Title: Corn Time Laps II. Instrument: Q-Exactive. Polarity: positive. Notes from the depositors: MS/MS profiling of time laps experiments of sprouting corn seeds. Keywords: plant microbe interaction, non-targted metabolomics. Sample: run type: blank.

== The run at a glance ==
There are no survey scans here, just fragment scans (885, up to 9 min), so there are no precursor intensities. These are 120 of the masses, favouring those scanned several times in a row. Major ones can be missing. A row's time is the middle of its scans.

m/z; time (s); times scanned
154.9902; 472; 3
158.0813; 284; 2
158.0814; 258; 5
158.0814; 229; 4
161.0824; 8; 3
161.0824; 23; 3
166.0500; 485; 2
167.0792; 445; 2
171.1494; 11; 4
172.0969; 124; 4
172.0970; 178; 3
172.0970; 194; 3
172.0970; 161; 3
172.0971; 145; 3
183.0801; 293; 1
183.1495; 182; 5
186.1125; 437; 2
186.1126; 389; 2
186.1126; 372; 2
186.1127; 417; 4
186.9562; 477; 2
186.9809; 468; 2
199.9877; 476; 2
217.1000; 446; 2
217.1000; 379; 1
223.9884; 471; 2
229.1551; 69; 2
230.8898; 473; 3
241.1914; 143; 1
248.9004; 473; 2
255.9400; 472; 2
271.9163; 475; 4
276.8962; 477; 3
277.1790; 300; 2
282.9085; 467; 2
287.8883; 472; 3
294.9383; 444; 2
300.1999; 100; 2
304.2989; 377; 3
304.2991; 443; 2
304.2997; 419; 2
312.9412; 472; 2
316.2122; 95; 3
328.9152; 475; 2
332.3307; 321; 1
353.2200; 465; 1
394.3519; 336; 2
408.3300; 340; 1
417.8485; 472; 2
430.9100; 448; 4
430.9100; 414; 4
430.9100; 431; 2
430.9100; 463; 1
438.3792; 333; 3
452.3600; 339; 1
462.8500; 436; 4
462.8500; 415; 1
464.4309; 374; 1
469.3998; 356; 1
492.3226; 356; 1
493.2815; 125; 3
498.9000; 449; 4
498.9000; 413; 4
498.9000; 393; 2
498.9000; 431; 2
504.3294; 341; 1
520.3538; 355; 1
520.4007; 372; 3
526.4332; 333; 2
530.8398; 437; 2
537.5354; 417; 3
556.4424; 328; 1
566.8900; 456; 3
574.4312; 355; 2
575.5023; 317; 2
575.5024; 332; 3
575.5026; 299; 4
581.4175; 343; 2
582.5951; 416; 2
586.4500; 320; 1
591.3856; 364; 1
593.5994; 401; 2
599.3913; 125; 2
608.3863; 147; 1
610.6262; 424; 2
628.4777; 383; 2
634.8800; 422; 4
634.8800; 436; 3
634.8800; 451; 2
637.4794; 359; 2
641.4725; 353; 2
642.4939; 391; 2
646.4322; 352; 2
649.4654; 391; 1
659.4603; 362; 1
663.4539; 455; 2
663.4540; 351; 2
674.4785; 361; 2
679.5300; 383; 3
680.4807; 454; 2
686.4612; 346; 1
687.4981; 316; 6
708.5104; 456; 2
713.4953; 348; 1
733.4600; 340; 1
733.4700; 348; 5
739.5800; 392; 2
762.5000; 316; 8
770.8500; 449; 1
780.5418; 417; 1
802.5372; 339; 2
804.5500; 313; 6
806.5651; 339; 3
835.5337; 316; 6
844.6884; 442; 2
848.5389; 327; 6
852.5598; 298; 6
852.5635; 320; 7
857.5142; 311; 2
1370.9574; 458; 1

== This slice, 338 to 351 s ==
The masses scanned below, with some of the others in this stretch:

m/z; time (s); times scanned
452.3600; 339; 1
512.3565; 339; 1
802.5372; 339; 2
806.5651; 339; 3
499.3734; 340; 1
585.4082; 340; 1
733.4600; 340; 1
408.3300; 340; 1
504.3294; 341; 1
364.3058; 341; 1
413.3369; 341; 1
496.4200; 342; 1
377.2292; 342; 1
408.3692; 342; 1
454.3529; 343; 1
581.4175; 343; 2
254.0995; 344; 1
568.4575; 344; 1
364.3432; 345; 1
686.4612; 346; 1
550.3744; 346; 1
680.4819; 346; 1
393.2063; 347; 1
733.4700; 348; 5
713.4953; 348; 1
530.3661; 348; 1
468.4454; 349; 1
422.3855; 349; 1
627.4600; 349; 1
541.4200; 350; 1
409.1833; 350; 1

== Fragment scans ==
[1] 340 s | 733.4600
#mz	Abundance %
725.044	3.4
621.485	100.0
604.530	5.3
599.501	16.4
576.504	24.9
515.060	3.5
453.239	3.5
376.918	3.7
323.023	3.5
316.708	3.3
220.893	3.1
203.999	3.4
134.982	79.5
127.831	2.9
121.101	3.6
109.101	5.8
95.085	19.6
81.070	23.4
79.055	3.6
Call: By mass alone: 109.101 C8H13+, 95.085 C7H11+, 81.070 C6H9+. Formula: undetermined. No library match.

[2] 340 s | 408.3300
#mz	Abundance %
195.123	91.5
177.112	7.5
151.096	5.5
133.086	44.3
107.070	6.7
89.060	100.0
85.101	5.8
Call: [M+NH4]+ of C21H42O6; a weak lead is 2-[2-[2-(2-dodecoxyethoxy)ethoxy]ethoxy]ethyl formate, CCCCCCCCCCCCOCCOCCOCCOCCOC=O or something close to it.
Assigned peaks: 85.101: C6H13+; 107.070: C4H11O3+; 151.096: C6H15O4+; 195.123: C8H19O5+

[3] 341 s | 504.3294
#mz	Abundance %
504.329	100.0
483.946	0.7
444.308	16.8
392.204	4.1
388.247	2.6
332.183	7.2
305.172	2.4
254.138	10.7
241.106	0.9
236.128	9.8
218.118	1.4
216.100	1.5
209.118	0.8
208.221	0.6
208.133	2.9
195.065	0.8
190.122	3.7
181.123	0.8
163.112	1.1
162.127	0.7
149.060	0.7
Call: Tentative composition C27H47NNaO6+.
Assigned peaks: 149.060: C9H9O2+; 163.112: C11H15O+; 181.123: C11H17O2+; 190.122: C12H16NO+; 195.065: C10H11O4+; 208.133: C12H18NO2+; 209.118: C12H17O3+; 216.100: C11H15NNaO2+; 218.118: C13H16NO2+; 236.128: C13H18NO3+; 241.106: C10H18NaO5+; 254.138: C13H20NO4+; 305.172: C16H26NaO4+; 332.183: C17H27NNaO4+; 388.247: C21H35NNaO4+; 392.204: C19H31NNaO6+; 444.308: C25H43NNaO4+ (C2H4O2 lost); 504.329: precursor

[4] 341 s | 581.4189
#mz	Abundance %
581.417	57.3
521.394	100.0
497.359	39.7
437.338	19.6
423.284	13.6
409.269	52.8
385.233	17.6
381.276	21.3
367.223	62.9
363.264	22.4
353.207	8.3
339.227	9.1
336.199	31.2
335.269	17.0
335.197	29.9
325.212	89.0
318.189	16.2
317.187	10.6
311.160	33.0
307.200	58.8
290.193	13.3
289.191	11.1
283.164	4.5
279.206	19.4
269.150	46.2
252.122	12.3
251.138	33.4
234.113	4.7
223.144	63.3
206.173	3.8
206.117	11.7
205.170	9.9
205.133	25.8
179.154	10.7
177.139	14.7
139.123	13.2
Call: By mass alone: 139.123 C8H15N2+. Formula candidates: C32H57N2O7+, score 0.15. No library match.

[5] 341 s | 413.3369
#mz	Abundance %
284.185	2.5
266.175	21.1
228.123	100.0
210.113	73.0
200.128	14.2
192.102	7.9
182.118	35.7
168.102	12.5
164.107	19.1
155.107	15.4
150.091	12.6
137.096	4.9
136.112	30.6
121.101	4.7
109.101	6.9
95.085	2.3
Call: Tentative composition C23H45N2O4+.
Assigned peaks: 109.101: C8H13+; 121.101: C9H13+; 136.112: C9H14N+; 137.096: C9H13O+; 150.091: C9H12NO+; 155.107: C9H15O2+; 164.107: C10H14NO+; 168.102: C9H14NO2+; 182.118: C10H16NO2+; 192.102: C11H14NO2+; 200.128: C10H18NO3+; 210.113: C11H16NO3+; 228.123: C11H18NO4+

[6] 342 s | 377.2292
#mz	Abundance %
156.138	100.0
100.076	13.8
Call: By mass alone: 156.138 C9H18NO+. Formula candidates: C17H33N2O7+, score 0.14. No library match.

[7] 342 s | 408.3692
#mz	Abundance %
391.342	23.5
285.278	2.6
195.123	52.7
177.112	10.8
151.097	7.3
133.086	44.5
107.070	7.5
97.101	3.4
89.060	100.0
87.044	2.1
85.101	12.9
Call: [M+NH4]+ of C22H46O5; a weak lead is 2-[2-[2-(2-tetradecoxyethoxy)ethoxy]ethoxy]ethanol, CCCCCCCCCCCCCCOCCOCCOCCOCCO or something close to it.
Assigned peaks: 85.101: C6H13+; 107.070: C4H11O3+; 151.097: C6H15O4+; 195.123: C8H19O5+; 391.342: C22H47O5+ (NH3 lost)

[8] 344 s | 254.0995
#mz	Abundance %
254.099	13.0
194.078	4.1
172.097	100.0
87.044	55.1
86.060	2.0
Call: [M+Na]+ of C10H17NO5; best candidate, uncertain: 2-[acetyl(2-acetyloxyethyl)amino]ethyl acetate, CC(=O)OCCN(CCOC(C)=O)C(C)=O.
Assigned peaks: 87.044: C4H7O2+; 172.097: C8H14NO3+ (C2H3NaO2 lost); 194.078: C8H13NNaO3+ (C2H4O2 lost); 254.099: precursor
Possible structures for C10H17NO5 [M+Na]+ (probability): 2-[acetyl(2-acetyloxyethyl)amino]ethyl acetate, CC(=O)OCCN(CCOC(C)=O)C(C)=O: 65%; none of these: 35%

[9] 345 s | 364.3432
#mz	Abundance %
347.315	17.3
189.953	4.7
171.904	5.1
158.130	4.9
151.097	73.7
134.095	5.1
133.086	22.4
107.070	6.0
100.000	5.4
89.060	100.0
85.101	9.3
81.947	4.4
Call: [M+NH4]+ of C20H42O4; a weak lead is 2-[2-(2-tetradecoxyethoxy)ethoxy]ethanol, CCCCCCCCCCCCCCOCCOCCOCCO or something close to it. Likely class: Organooxygen compounds.
Assigned peaks: 85.101: C6H13+; 107.070: C4H11O3+; 151.097: C6H15O4+; 347.315: C20H43O4+ (NH3 lost)

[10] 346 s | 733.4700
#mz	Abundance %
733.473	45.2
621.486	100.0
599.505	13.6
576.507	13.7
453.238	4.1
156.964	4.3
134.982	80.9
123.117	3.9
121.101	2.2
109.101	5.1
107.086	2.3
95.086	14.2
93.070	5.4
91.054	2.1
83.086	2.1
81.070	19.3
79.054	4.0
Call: By mass alone: 109.101 C8H13+, 95.086 C7H11+, 93.070 C7H9+, 81.070 C6H9+. Formula: undetermined. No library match.

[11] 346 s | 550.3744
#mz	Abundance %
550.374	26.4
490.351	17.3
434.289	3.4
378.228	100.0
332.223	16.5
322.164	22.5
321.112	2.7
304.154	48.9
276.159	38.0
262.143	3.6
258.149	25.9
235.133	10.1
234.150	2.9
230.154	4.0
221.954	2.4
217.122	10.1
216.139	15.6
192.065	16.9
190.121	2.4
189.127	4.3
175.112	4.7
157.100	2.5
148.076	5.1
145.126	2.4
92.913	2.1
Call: Tentative composition C31H52NO7+. Likely class: Carboxylic acids and derivatives.
Assigned peaks: 148.076: C9H10NO+; 175.112: C12H15O+; 189.127: C13H17O+; 192.065: C10H10NO3+; 216.139: C14H18NO+; 217.122: C14H17O2+; 230.154: C15H20NO+; 235.133: C14H19O3+; 258.149: C16H20NO2+; 276.159: C16H22NO3+; 304.154: C17H22NO4+; 322.164: C17H24NO5+; 332.223: C20H30NO3+; 378.228: C21H32NO5+; 490.351: C29H48NO5+ (C2H4O2 lost); 550.374: precursor

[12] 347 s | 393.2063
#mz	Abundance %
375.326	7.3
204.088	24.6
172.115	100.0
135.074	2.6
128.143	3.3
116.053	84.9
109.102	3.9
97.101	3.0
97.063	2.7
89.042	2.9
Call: Ion C18H37N2OS3+, likely [M+H]+ of C18H36N2OS3; structure open.
Assigned peaks: 116.053: C5H10NS+; 172.115: C9H18NS+; 204.088: C9H18NS2+
Possible structures for C18H36N2OS3 [M+H]+ (probability): CCCCN(CCCC)C(=O)SSC(=S)N(CCCC)CCCC (in silico): 10%; CCCCN(CCCC)C(=S)S(=O)C(=S)N(CCCC)CCCC (in silico): 5%; none of these: 85%

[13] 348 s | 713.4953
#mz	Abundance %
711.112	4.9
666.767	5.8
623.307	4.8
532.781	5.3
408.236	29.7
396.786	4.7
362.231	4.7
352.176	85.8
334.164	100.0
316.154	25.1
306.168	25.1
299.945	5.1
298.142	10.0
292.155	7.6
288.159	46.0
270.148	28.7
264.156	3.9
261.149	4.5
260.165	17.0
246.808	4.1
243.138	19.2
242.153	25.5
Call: Formula candidates: C38H69N2O10+, score 0.09. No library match.

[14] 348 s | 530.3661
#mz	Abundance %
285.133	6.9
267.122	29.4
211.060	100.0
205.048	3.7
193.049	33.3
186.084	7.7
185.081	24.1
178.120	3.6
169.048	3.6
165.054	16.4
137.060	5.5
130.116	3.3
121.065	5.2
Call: Formula candidates: C26H53NNaO8+, score 0.28. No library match.

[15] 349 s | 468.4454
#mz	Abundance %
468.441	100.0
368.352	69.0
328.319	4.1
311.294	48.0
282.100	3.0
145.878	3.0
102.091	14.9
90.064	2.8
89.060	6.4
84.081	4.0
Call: By mass alone: 89.060 C4H9O2+, 84.081 C5H10N+. Formula: undetermined. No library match.

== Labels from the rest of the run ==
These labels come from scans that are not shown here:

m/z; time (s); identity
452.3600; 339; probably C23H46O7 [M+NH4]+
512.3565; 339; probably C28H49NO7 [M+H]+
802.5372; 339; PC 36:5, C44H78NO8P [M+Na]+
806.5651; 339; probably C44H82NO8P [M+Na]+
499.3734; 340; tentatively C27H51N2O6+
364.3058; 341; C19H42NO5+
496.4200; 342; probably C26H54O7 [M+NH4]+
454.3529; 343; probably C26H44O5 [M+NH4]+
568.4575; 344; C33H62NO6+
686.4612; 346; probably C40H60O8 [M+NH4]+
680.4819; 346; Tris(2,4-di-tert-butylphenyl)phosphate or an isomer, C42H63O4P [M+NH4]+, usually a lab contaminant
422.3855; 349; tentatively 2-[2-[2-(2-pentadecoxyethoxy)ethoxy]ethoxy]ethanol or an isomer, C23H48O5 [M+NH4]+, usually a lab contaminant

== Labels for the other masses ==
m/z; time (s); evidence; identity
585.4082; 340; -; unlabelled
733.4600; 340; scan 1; unlabelled
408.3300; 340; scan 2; tentatively 2-[2-[2-(2-dodecoxyethoxy)ethoxy]ethoxy]ethyl formate or an isomer, C21H42O6 [M+NH4]+, usually a lab contaminant
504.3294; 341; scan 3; tentatively C27H47NNaO6+
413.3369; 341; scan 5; tentatively C23H45N2O4+
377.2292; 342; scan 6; unlabelled
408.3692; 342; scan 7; tentatively 2-[2-[2-(2-tetradecoxyethoxy)ethoxy]ethoxy]ethanol or an isomer, C22H46O5 [M+NH4]+, usually a lab contaminant
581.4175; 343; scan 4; unlabelled
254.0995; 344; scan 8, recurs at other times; tentatively 2-[acetyl(2-acetyloxyethyl)amino]ethyl acetate, C10H17NO5 [M+Na]+, usually a lab contaminant (perhaps background, or a peak's tail)
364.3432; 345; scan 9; tentatively 2-[2-(2-tetradecoxyethoxy)ethoxy]ethanol or an isomer, C20H42O4 [M+NH4]+, usually a lab contaminant
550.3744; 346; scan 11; tentatively C31H52NO7+
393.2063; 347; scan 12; probably C18H36N2OS3 [M+H]+
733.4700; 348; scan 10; unlabelled
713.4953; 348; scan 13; unlabelled
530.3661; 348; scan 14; unlabelled
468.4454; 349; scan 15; unlabelled
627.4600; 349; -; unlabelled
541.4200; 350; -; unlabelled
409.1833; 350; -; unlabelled